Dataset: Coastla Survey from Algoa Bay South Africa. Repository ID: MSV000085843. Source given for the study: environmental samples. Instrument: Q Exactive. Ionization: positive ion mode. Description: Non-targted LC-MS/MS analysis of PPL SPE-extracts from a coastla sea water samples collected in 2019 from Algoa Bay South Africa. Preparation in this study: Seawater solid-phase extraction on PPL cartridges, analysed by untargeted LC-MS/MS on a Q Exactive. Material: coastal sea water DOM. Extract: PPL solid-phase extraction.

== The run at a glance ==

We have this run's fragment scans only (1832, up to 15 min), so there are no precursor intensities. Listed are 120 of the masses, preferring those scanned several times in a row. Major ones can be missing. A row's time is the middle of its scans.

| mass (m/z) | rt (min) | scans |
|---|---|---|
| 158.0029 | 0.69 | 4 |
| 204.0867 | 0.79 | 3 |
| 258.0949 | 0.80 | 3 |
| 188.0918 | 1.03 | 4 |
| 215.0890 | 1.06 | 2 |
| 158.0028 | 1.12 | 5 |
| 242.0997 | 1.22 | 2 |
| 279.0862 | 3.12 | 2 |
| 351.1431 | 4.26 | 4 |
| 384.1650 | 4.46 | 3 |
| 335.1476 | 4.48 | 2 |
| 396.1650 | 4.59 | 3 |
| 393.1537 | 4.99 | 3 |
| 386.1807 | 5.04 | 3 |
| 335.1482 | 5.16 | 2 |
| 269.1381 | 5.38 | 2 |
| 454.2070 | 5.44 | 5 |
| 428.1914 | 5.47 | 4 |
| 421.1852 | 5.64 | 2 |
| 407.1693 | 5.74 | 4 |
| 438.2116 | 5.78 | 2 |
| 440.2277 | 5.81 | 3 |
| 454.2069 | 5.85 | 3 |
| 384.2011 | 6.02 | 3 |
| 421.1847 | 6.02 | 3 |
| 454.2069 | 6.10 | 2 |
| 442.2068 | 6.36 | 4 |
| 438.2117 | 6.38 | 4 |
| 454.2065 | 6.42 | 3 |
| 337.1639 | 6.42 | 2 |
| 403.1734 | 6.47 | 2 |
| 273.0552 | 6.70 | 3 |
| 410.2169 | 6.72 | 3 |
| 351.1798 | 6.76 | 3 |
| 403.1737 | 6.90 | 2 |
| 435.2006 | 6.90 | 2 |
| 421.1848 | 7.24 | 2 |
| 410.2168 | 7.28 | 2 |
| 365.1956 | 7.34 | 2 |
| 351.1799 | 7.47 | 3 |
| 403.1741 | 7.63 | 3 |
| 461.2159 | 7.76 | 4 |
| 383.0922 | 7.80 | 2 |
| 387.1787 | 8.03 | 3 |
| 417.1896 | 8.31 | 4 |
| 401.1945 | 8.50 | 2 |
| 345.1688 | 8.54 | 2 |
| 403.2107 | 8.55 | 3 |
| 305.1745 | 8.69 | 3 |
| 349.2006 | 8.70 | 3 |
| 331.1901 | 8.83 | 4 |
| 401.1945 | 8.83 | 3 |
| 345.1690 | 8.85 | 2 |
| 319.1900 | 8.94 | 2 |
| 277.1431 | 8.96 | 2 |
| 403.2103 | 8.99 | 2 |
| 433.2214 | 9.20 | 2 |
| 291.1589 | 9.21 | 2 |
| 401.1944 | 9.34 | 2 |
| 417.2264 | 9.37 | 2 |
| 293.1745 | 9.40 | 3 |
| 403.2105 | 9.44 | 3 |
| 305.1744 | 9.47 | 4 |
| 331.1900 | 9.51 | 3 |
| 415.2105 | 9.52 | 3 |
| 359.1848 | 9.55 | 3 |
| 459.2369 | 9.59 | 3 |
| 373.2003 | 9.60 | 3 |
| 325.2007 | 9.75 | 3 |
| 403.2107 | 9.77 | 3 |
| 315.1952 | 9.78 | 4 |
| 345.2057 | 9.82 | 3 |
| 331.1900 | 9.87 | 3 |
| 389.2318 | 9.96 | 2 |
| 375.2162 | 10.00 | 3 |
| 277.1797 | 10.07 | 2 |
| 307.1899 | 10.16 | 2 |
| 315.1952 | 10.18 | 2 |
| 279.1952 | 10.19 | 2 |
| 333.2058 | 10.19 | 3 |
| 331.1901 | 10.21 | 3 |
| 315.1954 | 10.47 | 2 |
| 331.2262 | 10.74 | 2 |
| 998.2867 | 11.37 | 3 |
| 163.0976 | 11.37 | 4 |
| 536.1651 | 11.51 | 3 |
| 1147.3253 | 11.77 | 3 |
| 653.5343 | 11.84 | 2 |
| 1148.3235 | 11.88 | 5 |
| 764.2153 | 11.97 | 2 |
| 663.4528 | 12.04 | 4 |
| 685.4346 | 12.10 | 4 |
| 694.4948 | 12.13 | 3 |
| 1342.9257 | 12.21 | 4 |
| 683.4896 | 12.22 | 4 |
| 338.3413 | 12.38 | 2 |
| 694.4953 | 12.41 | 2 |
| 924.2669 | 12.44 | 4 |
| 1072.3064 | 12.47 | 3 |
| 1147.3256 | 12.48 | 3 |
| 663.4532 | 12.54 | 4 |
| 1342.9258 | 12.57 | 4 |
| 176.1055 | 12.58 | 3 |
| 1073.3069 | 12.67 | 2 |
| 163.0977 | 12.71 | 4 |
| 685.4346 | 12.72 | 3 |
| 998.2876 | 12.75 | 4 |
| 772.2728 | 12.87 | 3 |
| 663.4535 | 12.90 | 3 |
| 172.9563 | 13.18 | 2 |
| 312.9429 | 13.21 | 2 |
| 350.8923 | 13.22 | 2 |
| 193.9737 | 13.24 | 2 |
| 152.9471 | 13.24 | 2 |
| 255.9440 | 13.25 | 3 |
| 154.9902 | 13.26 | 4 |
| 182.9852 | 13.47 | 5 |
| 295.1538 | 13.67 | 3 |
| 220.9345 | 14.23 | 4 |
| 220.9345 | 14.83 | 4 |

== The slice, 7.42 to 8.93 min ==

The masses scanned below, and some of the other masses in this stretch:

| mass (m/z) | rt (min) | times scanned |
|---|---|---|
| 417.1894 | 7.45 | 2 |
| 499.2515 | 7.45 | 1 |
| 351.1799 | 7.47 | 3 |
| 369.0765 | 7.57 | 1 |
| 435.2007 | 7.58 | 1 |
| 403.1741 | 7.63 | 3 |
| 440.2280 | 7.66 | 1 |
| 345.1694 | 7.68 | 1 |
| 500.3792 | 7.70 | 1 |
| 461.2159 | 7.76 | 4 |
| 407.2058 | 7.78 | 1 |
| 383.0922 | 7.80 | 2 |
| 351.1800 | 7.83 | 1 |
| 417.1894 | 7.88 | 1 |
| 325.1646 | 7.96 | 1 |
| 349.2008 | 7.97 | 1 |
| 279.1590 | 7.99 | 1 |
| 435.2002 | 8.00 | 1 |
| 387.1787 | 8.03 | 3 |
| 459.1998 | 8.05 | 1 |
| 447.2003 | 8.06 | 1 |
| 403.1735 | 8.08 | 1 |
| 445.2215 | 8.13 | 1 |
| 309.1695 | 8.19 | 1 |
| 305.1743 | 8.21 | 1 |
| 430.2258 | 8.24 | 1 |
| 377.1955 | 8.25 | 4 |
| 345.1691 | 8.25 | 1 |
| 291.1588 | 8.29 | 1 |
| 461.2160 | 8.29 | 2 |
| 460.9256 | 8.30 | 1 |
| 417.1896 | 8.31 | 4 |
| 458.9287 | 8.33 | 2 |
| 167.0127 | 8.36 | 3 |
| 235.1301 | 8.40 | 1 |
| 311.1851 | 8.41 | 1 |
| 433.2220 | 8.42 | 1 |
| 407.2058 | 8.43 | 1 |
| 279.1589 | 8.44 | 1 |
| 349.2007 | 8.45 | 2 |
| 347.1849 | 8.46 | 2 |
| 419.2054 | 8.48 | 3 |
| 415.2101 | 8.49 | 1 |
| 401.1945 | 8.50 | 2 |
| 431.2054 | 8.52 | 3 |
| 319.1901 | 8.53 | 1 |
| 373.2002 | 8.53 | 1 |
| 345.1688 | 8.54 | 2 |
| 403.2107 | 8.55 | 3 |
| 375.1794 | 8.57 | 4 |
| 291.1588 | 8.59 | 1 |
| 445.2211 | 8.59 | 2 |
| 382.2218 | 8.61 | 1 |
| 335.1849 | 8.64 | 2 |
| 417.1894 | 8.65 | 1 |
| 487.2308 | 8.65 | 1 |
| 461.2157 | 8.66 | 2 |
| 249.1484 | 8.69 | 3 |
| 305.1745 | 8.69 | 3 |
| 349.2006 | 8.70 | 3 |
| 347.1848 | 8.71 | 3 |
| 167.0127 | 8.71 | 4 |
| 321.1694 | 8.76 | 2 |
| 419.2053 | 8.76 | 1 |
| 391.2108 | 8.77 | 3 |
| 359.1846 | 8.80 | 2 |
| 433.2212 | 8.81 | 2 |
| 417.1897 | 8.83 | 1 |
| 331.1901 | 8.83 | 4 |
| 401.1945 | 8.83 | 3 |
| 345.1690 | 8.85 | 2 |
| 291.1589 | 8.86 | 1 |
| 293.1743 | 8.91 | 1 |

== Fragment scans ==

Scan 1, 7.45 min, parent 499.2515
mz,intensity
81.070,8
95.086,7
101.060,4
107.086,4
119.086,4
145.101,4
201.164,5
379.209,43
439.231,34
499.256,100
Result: Neutral losses: C2H4O2 to 439.231. Small ions: 119.086 C9H11+, 107.086 C8H11+, 101.060 C5H9O2+, 95.086 C7H11+, 81.070 C6H9+. Ranked ion formulas (unconfirmed): C23H40NaO10+, score 0.28.

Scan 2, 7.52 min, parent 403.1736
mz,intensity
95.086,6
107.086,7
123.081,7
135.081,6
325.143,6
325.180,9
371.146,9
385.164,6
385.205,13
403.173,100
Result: Best ion formula, uncertain: C20H28NaO7+. A better scan would help confirm this. Confidence 0.81.
Peak assignments: 95.086: C7H11+; 107.086: C8H11+; 123.081: C8H11O+; 325.143: C20H21O4+; 371.146: C19H24NaO6+ (CH4O lost); 385.164: C20H26NaO6+ (H2O lost); 403.173: C20H28NaO7+ (precursor)

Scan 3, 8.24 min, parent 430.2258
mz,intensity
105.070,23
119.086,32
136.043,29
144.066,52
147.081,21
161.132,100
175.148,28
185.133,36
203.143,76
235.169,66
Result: Ranked ion formulas (unconfirmed): C21H36NO6S+, score 0.83. Under C21H36NO6S+: peaks explained: 235.169 C15H23O2+, 203.143 C14H19O+, 185.133 C14H17+, 175.148 C13H19+, 161.132 C12H17+, 147.081 C10H11O+, 144.066 C6H10NO3+, 136.043 C4H10NO2S+, 119.086 C9H11+, 105.070 C8H9+.

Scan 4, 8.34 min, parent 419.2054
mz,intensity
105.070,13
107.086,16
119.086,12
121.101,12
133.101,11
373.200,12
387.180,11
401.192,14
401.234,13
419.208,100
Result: Best ion formula, uncertain: C23H31O7+. Confidence 0.87.
Peak assignments: 105.070: C8H9+; 107.086: C8H11+; 119.086: C9H11+; 373.200: C22H29O5+ (CH2O2 lost); 387.180: C22H27O6+ (CH4O lost); 419.208: C23H31O7+ (precursor)

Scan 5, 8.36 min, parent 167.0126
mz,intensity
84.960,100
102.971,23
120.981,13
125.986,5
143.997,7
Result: Reads as inorganic or metal-containing ion. Confidence 0.80.

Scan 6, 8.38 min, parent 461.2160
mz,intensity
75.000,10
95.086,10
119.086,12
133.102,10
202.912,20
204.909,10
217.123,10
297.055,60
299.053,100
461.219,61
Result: Best ion formula, uncertain: C25H33O8+.

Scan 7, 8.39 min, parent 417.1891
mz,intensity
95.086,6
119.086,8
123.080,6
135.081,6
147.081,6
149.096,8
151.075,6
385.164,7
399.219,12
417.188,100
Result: Best ion formula, uncertain: C21H30NaO7+. This ion alone may not settle the call. Confidence 0.64.
Peak assignments: 95.086: C7H11+; 119.086: C9H11+; 123.080: C8H11O+; 147.081: C10H11O+; 149.096: C10H13O+; 151.075: C9H11O2+; 385.164: C20H26NaO6+ (CH4O lost); 417.188: C21H30NaO7+ (precursor)

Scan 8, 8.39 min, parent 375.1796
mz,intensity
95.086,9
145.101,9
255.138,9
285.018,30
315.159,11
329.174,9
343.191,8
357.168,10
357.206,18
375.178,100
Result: Neutral losses: C2H4O2 to 315.159. Small ions: 95.086 C7H11+.

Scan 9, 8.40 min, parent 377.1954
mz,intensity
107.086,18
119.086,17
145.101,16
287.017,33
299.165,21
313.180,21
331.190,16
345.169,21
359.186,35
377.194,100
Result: Likely formula C21H28O6 ([M+H]+, ion C21H29O6+). A better scan would help confirm this. Confidence 0.77.
Candidates for C21H28O6 [M+H]+, with the chance of each: picrasin B, COC1=C(C)C2CC(=O)OC3CC4C(C)CC(O)C(=O)C4(C)C(C1=O)C32C (0.19); COC1=CC(C)C2CC3OC(=O)CC4C(C)C(=O)C(O)C(C2(C)C1=O)C34C (0.03); other (0.78)
Peak assignments: 107.086: C8H11+; 119.086: C9H11+; 299.165: C19H23O3+ (C2H6O3 lost); 313.180: C20H25O3+ (CH2O2 + H2O lost); 331.190: C20H27O4+ (CH2O2 lost); 345.169: C20H25O5+ (CH4O lost); 359.186: C21H27O5+ (H2O lost); 377.194: C21H29O6+ (precursor)

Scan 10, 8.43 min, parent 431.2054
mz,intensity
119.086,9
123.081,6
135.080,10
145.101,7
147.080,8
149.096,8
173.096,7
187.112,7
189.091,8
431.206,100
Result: Best ion formula, uncertain: C24H31O7+. Confidence 0.83.
Peak assignments: 119.086: C9H11+; 123.081: C8H11O+; 147.080: C10H11O+; 149.096: C10H13O+; 173.096: C12H13O+; 187.112: C13H15O+; 189.091: C12H13O2+; 431.206: C24H31O7+ (precursor)

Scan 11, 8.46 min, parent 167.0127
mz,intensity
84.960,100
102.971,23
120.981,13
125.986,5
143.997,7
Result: Reads as inorganic or metal-containing ion. Confidence 0.80.

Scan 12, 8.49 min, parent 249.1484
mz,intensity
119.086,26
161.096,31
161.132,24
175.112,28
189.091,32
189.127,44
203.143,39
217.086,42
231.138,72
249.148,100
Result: Likely formula C15H20O3 ([M+H]+, ion C15H21O3+). Confidence 0.83.
Peak assignments: 119.086: C9H11+ (C6H10O3 lost); 161.096: C11H13O+ (C4H8O2 lost); 161.132: C12H17+ (C3H4O3 lost); 175.112: C12H15O+ (C3H6O2 lost); 189.091: C12H13O2+ (C3H8O lost); 189.127: C13H17O+ (C2H4O2 lost); 203.143: C14H19O+ (CH2O2 lost); 231.138: C15H19O2+ (H2O lost); 249.148: C15H21O3+ (precursor)

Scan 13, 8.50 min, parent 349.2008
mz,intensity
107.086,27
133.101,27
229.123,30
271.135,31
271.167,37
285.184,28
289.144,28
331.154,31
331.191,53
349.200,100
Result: Likely formula C20H28O5 ([M+H]+, ion C20H29O5+). Confidence 0.83.
Peak assignments: 107.086: C8H11+; 229.123: C15H17O2+ (C5H12O3 lost); 289.144: C17H21O4+ (C3H8O lost); 331.191: C20H27O4+ (H2O lost); 349.200: C20H29O5+ (precursor)

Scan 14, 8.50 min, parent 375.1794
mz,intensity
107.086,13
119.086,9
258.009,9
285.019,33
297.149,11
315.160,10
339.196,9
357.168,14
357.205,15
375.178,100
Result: Neutral losses: C2H4O2 to 315.160. Small ions: 119.086 C9H11+, 107.086 C8H11+.

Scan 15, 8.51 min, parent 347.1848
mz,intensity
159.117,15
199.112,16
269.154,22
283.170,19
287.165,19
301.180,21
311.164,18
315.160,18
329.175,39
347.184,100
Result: Ion formula C20H27O5+; adduct and structure open. Confidence 1.00.
Peak assignments: 199.112: C14H15O+ (C6H12O4 lost); 269.154: C18H21O2+ (C2H6O3 lost); 283.170: C19H23O2+ (CH2O2 + H2O lost); 287.165: C18H23O3+ (C2H4O2 lost); 301.180: C19H25O3+ (CH2O2 lost); 311.164: C20H23O3+ (2 H2O lost); 315.160: C19H23O4+ (CH4O lost); 329.175: C20H25O4+ (H2O lost); 347.184: C20H27O5+ (precursor)

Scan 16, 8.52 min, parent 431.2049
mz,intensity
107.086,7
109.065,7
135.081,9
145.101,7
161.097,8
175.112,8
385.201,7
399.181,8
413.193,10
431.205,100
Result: Best ion formula, uncertain: C24H31O7+. A better scan would help confirm this. Confidence 0.79.
Peak assignments: 107.086: C8H11+; 109.065: C7H9O+; 161.097: C11H13O+; 175.112: C12H15O+; 385.201: C23H29O5+ (CH2O2 lost); 399.181: C23H27O6+ (CH4O lost); 431.205: C24H31O7+ (precursor)

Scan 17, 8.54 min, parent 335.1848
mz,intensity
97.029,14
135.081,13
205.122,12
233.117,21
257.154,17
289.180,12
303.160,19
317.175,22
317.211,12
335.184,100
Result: Ion formula C19H27O5+; adduct and structure open. Confidence 1.00.
Peak assignments: 97.029: C5H5O2+; 205.122: C13H17O2+ (C6H10O3 lost); 233.117: C14H17O3+ (C5H10O2 lost); 257.154: C17H21O2+ (C2H6O3 lost); 289.180: C18H25O3+ (CH2O2 lost); 303.160: C18H23O4+ (CH4O lost); 317.175: C19H25O4+ (H2O lost); 335.184: C19H27O5+ (precursor)

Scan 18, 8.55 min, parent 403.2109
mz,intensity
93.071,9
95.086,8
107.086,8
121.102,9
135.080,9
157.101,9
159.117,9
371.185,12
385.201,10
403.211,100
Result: Ion formula C23H31O6+; adduct and structure open. Confidence 0.99.
Peak assignments: 93.071: C7H9+; 95.086: C7H11+; 107.086: C8H11+; 157.101: C12H13+; 371.185: C22H27O5+ (CH4O lost); 385.201: C23H29O5+ (H2O lost); 403.211: C23H31O6+ (precursor)

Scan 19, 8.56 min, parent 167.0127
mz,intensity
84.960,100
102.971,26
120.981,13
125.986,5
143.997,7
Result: Reads as inorganic or metal-containing ion. Confidence 0.80.

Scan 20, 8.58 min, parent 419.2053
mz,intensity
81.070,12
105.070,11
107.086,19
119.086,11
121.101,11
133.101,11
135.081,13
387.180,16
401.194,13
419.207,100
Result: Best ion formula, uncertain: C23H31O7+. Confidence 0.86.
Peak assignments: 81.070: C6H9+; 105.070: C8H9+; 107.086: C8H11+; 119.086: C9H11+; 387.180: C22H27O6+ (CH4O lost); 419.207: C23H31O7+ (precursor)

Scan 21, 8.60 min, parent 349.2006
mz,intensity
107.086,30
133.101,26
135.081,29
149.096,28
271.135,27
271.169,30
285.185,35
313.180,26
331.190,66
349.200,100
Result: Likely formula C20H28O5 ([M+H]+, ion C20H29O5+). Confidence 0.76.
Peak assignments: 107.086: C8H11+; 149.096: C10H13O+; 285.185: C19H25O2+ (CH2O2 + H2O lost); 313.180: C20H25O3+ (2 H2O lost); 331.190: C20H27O4+ (H2O lost); 349.200: C20H29O5+ (precursor)

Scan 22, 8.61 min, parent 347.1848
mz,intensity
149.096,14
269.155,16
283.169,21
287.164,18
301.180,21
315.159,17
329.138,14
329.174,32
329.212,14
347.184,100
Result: Ion formula C20H27O5+; adduct and structure open. Confidence 0.99.
Peak assignments: 149.096: C10H13O+ (C10H14O4 lost); 269.155: C18H21O2+ (C2H6O3 lost); 287.164: C18H23O3+ (C2H4O2 lost); 301.180: C19H25O3+ (CH2O2 lost); 315.159: C19H23O4+ (CH4O lost); 329.174: C20H25O4+ (H2O lost); 347.184: C20H27O5+ (precursor)

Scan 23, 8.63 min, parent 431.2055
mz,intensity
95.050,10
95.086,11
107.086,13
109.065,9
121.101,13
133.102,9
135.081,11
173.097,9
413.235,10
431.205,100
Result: Ion formula C24H31O7+; adduct and structure open. Confidence 0.99.
Peak assignments: 95.050: C6H7O+; 95.086: C7H11+; 107.086: C8H11+; 109.065: C7H9O+; 173.097: C12H13O+; 431.205: C24H31O7+ (precursor)

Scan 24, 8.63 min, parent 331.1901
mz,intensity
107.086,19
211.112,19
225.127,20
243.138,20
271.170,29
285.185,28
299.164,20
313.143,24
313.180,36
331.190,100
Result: Ion formula C20H27O4+; adduct and structure open. Confidence 1.00.
Peak assignments: 107.086: C8H11+; 211.112: C15H15O+ (C5H12O3 lost); 225.127: C16H17O+ (C4H10O3 lost); 243.138: C16H19O2+ (C4H8O2 lost); 271.170: C18H23O2+ (C2H4O2 lost); 285.185: C19H25O2+ (CH2O2 lost); 299.164: C19H23O3+ (CH4O lost); 313.180: C20H25O3+ (H2O lost); 331.190: C20H27O4+ (precursor)

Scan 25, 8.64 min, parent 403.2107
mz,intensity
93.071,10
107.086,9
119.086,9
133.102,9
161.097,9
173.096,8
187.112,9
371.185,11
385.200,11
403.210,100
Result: Ion formula C23H31O6+; adduct and structure open. Confidence 0.99.
Peak assignments: 93.071: C7H9+; 107.086: C8H11+; 119.086: C9H11+; 161.097: C11H13O+; 173.096: C12H13O+; 187.112: C13H15O+; 371.185: C22H27O5+ (CH4O lost); 385.200: C23H29O5+ (H2O lost); 403.210: C23H31O6+ (precursor)

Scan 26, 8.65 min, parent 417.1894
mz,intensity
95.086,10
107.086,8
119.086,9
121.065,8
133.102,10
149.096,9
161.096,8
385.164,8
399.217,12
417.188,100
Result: Best ion formula, uncertain: C21H30NaO7+. This ion alone may not settle the call. Confidence 0.53.
Peak assignments: 95.086: C7H11+; 107.086: C8H11+; 119.086: C9H11+; 121.065: C8H9O+; 149.096: C10H13O+; 161.096: C11H13O+; 417.188: C21H30NaO7+ (precursor)

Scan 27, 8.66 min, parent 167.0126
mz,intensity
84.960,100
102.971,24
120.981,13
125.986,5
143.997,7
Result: Reads as inorganic or metal-containing ion. Confidence 0.80.

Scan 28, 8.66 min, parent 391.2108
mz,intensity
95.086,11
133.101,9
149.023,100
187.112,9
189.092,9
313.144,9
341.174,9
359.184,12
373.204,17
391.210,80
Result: Ranked ion formulas (unconfirmed): C22H31O6+, score 0.78. Under C22H31O6+: assigned product ions: 341.174 C21H25O4+, 313.144 C19H21O4+, 189.092 C12H13O2+, 187.112 C13H15O+, 149.023 C8H5O3+, 95.086 C7H11+.

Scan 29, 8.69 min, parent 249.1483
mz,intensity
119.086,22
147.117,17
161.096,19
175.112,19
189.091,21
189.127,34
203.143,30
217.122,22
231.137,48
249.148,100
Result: Ion formula C15H21O3+; adduct and structure open. Confidence 1.00.
Peak assignments: 119.086: C9H11+ (C6H10O3 lost); 147.117: C11H15+ (C4H6O3 lost); 161.096: C11H13O+ (C4H8O2 lost); 175.112: C12H15O+ (C3H6O2 lost); 189.091: C12H13O2+ (C3H8O lost); 189.127: C13H17O+ (C2H4O2 lost); 203.143: C14H19O+ (CH2O2 lost); 217.122: C14H17O2+ (CH4O lost); 231.137: C15H19O2+ (H2O lost); 249.148: C15H21O3+ (precursor)

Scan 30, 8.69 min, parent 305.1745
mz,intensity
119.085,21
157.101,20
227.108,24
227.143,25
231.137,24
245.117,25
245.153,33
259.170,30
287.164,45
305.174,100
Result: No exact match. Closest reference: Damsin, C=C1C(=O)OC2C1CCC(C)C1CCC(=O)C12C ([M+H]+ 249.1485), shifted by +56.0262 (+C3H4O). That gives C18H24O4 ([M+H]+). The scaffold is a hypothesis.
Peak assignments: 119.085: C9H11+ (C9H14O4 lost); 157.101: C12H13+ (C6H12O4 lost); 227.108: C15H15O2+; 227.143: C16H19O+ (C2H6O3 lost); 245.117: C15H17O3+ (C3H8O lost); 245.153: C16H21O2+ (C2H4O2 lost); 259.170: C17H23O2+ (CH2O2 lost); 287.164: C18H23O3+ (H2O lost); 305.174: C18H25O4+ (precursor)

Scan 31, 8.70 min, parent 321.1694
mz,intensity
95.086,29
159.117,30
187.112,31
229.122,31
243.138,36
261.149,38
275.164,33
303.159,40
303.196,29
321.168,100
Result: Likely formula C18H24O5 ([M+H]+, ion C18H25O5+). Confidence 0.86.
Peak assignments: 95.086: C7H11+; 187.112: C13H15O+ (C5H10O4 lost); 229.122: C15H17O2+ (C3H8O3 lost); 243.138: C16H19O2+ (C2H6O3 lost); 261.149: C16H21O3+ (C2H4O2 lost); 275.164: C17H23O3+ (CH2O2 lost); 303.159: C18H23O4+ (H2O lost); 321.168: C18H25O5+ (precursor)

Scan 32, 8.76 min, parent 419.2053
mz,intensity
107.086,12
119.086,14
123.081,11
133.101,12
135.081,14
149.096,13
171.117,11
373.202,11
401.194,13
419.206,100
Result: Best ion formula, uncertain: C23H31O7+. Confidence 0.89.
Peak assignments: 107.086: C8H11+; 119.086: C9H11+; 123.081: C8H11O+; 149.096: C10H13O+; 171.117: C13H15+; 373.202: C22H29O5+ (CH2O2 lost); 419.206: C23H31O7+ (precursor)

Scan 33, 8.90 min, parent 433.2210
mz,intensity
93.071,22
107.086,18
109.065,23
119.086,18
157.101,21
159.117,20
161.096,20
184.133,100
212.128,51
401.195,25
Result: Neutral losses: CH4O to 401.195. Small ions: 157.101 C12H13+, 119.086 C9H11+, 109.065 C7H9O+, 107.086 C8H11+, 93.071 C7H9+.

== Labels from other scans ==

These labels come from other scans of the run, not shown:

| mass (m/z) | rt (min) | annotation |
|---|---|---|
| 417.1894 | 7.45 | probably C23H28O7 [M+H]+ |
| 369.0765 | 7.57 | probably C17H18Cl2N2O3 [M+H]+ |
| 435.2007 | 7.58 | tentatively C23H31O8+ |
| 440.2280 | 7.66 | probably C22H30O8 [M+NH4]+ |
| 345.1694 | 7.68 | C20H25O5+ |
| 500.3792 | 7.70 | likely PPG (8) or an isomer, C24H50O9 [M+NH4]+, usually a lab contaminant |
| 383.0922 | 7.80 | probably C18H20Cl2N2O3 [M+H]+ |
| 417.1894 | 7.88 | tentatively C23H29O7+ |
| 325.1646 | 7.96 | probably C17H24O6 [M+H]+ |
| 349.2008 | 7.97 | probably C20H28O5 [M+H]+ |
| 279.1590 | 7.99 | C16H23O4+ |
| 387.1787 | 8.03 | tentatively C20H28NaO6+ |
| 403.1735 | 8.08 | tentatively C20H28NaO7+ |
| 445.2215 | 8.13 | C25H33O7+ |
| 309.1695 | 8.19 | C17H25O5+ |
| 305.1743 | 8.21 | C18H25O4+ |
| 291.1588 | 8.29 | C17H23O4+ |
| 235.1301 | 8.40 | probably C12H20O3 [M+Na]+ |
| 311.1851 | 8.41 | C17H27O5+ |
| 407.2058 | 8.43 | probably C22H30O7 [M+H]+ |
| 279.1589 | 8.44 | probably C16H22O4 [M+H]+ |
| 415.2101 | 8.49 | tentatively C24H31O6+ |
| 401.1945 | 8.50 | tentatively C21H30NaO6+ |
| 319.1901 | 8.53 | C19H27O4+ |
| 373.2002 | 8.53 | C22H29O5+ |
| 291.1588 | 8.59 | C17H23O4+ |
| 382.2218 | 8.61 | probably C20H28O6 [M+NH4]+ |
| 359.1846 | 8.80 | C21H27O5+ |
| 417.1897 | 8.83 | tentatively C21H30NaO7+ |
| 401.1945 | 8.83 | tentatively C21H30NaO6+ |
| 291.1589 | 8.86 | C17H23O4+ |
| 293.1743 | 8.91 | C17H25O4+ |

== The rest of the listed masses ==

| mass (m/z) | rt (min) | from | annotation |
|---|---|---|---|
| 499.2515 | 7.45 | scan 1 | unknown |
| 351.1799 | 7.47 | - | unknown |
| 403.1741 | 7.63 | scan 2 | tentatively C20H28NaO7+ |
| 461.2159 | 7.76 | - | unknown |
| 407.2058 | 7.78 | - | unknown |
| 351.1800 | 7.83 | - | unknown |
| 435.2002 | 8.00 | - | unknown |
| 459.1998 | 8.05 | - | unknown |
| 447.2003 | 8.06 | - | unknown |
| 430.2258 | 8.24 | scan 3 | unknown |
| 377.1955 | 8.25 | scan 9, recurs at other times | probably C21H28O6 [M+H]+ (perhaps background, or a peak's tail) |
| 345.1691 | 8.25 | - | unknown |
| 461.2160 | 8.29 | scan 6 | tentatively C25H33O8+ |
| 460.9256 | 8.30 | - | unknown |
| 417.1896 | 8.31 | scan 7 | tentatively C21H30NaO7+ |
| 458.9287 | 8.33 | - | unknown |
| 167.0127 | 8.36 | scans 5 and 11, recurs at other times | probably an inorganic or metal-containing ion (perhaps background, or a peak's tail) |
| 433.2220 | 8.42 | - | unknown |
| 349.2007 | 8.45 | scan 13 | probably C20H28O5 [M+H]+ |
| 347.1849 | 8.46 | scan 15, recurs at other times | C20H27O5+ (perhaps background, or a peak's tail) |
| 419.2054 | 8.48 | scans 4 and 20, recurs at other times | tentatively C23H31O7+ (perhaps background, or a peak's tail) |
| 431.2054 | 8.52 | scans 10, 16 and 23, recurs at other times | tentatively C24H31O7+ (perhaps background, or a peak's tail) |
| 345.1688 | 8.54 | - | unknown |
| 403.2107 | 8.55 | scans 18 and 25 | C23H31O6+ |
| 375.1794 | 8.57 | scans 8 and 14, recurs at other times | unknown (perhaps background, or a peak's tail) |
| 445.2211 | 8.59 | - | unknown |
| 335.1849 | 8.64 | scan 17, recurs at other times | C19H27O5+ (perhaps background, or a peak's tail) |
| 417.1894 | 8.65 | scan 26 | tentatively C21H30NaO7+ |
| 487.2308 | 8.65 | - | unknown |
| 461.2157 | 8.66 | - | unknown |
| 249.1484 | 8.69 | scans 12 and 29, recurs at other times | probably C15H20O3 [M+H]+ (perhaps background, or a peak's tail) |
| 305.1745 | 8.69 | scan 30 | probably C18H24O4 [M+H]+ |
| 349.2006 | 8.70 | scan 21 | probably C20H28O5 [M+H]+ |
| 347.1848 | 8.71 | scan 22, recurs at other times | C20H27O5+ (perhaps background, or a peak's tail) |
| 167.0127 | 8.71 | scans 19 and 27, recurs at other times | probably an inorganic or metal-containing ion (perhaps background, or a peak's tail) |
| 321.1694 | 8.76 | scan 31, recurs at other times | probably C18H24O5 [M+H]+ (perhaps background, or a peak's tail) |
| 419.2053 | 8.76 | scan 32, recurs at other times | tentatively C23H31O7+ (perhaps background, or a peak's tail) |
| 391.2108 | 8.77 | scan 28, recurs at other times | unknown (perhaps background, or a peak's tail) |
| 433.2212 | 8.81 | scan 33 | unknown |
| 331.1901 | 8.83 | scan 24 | C20H27O4+ |
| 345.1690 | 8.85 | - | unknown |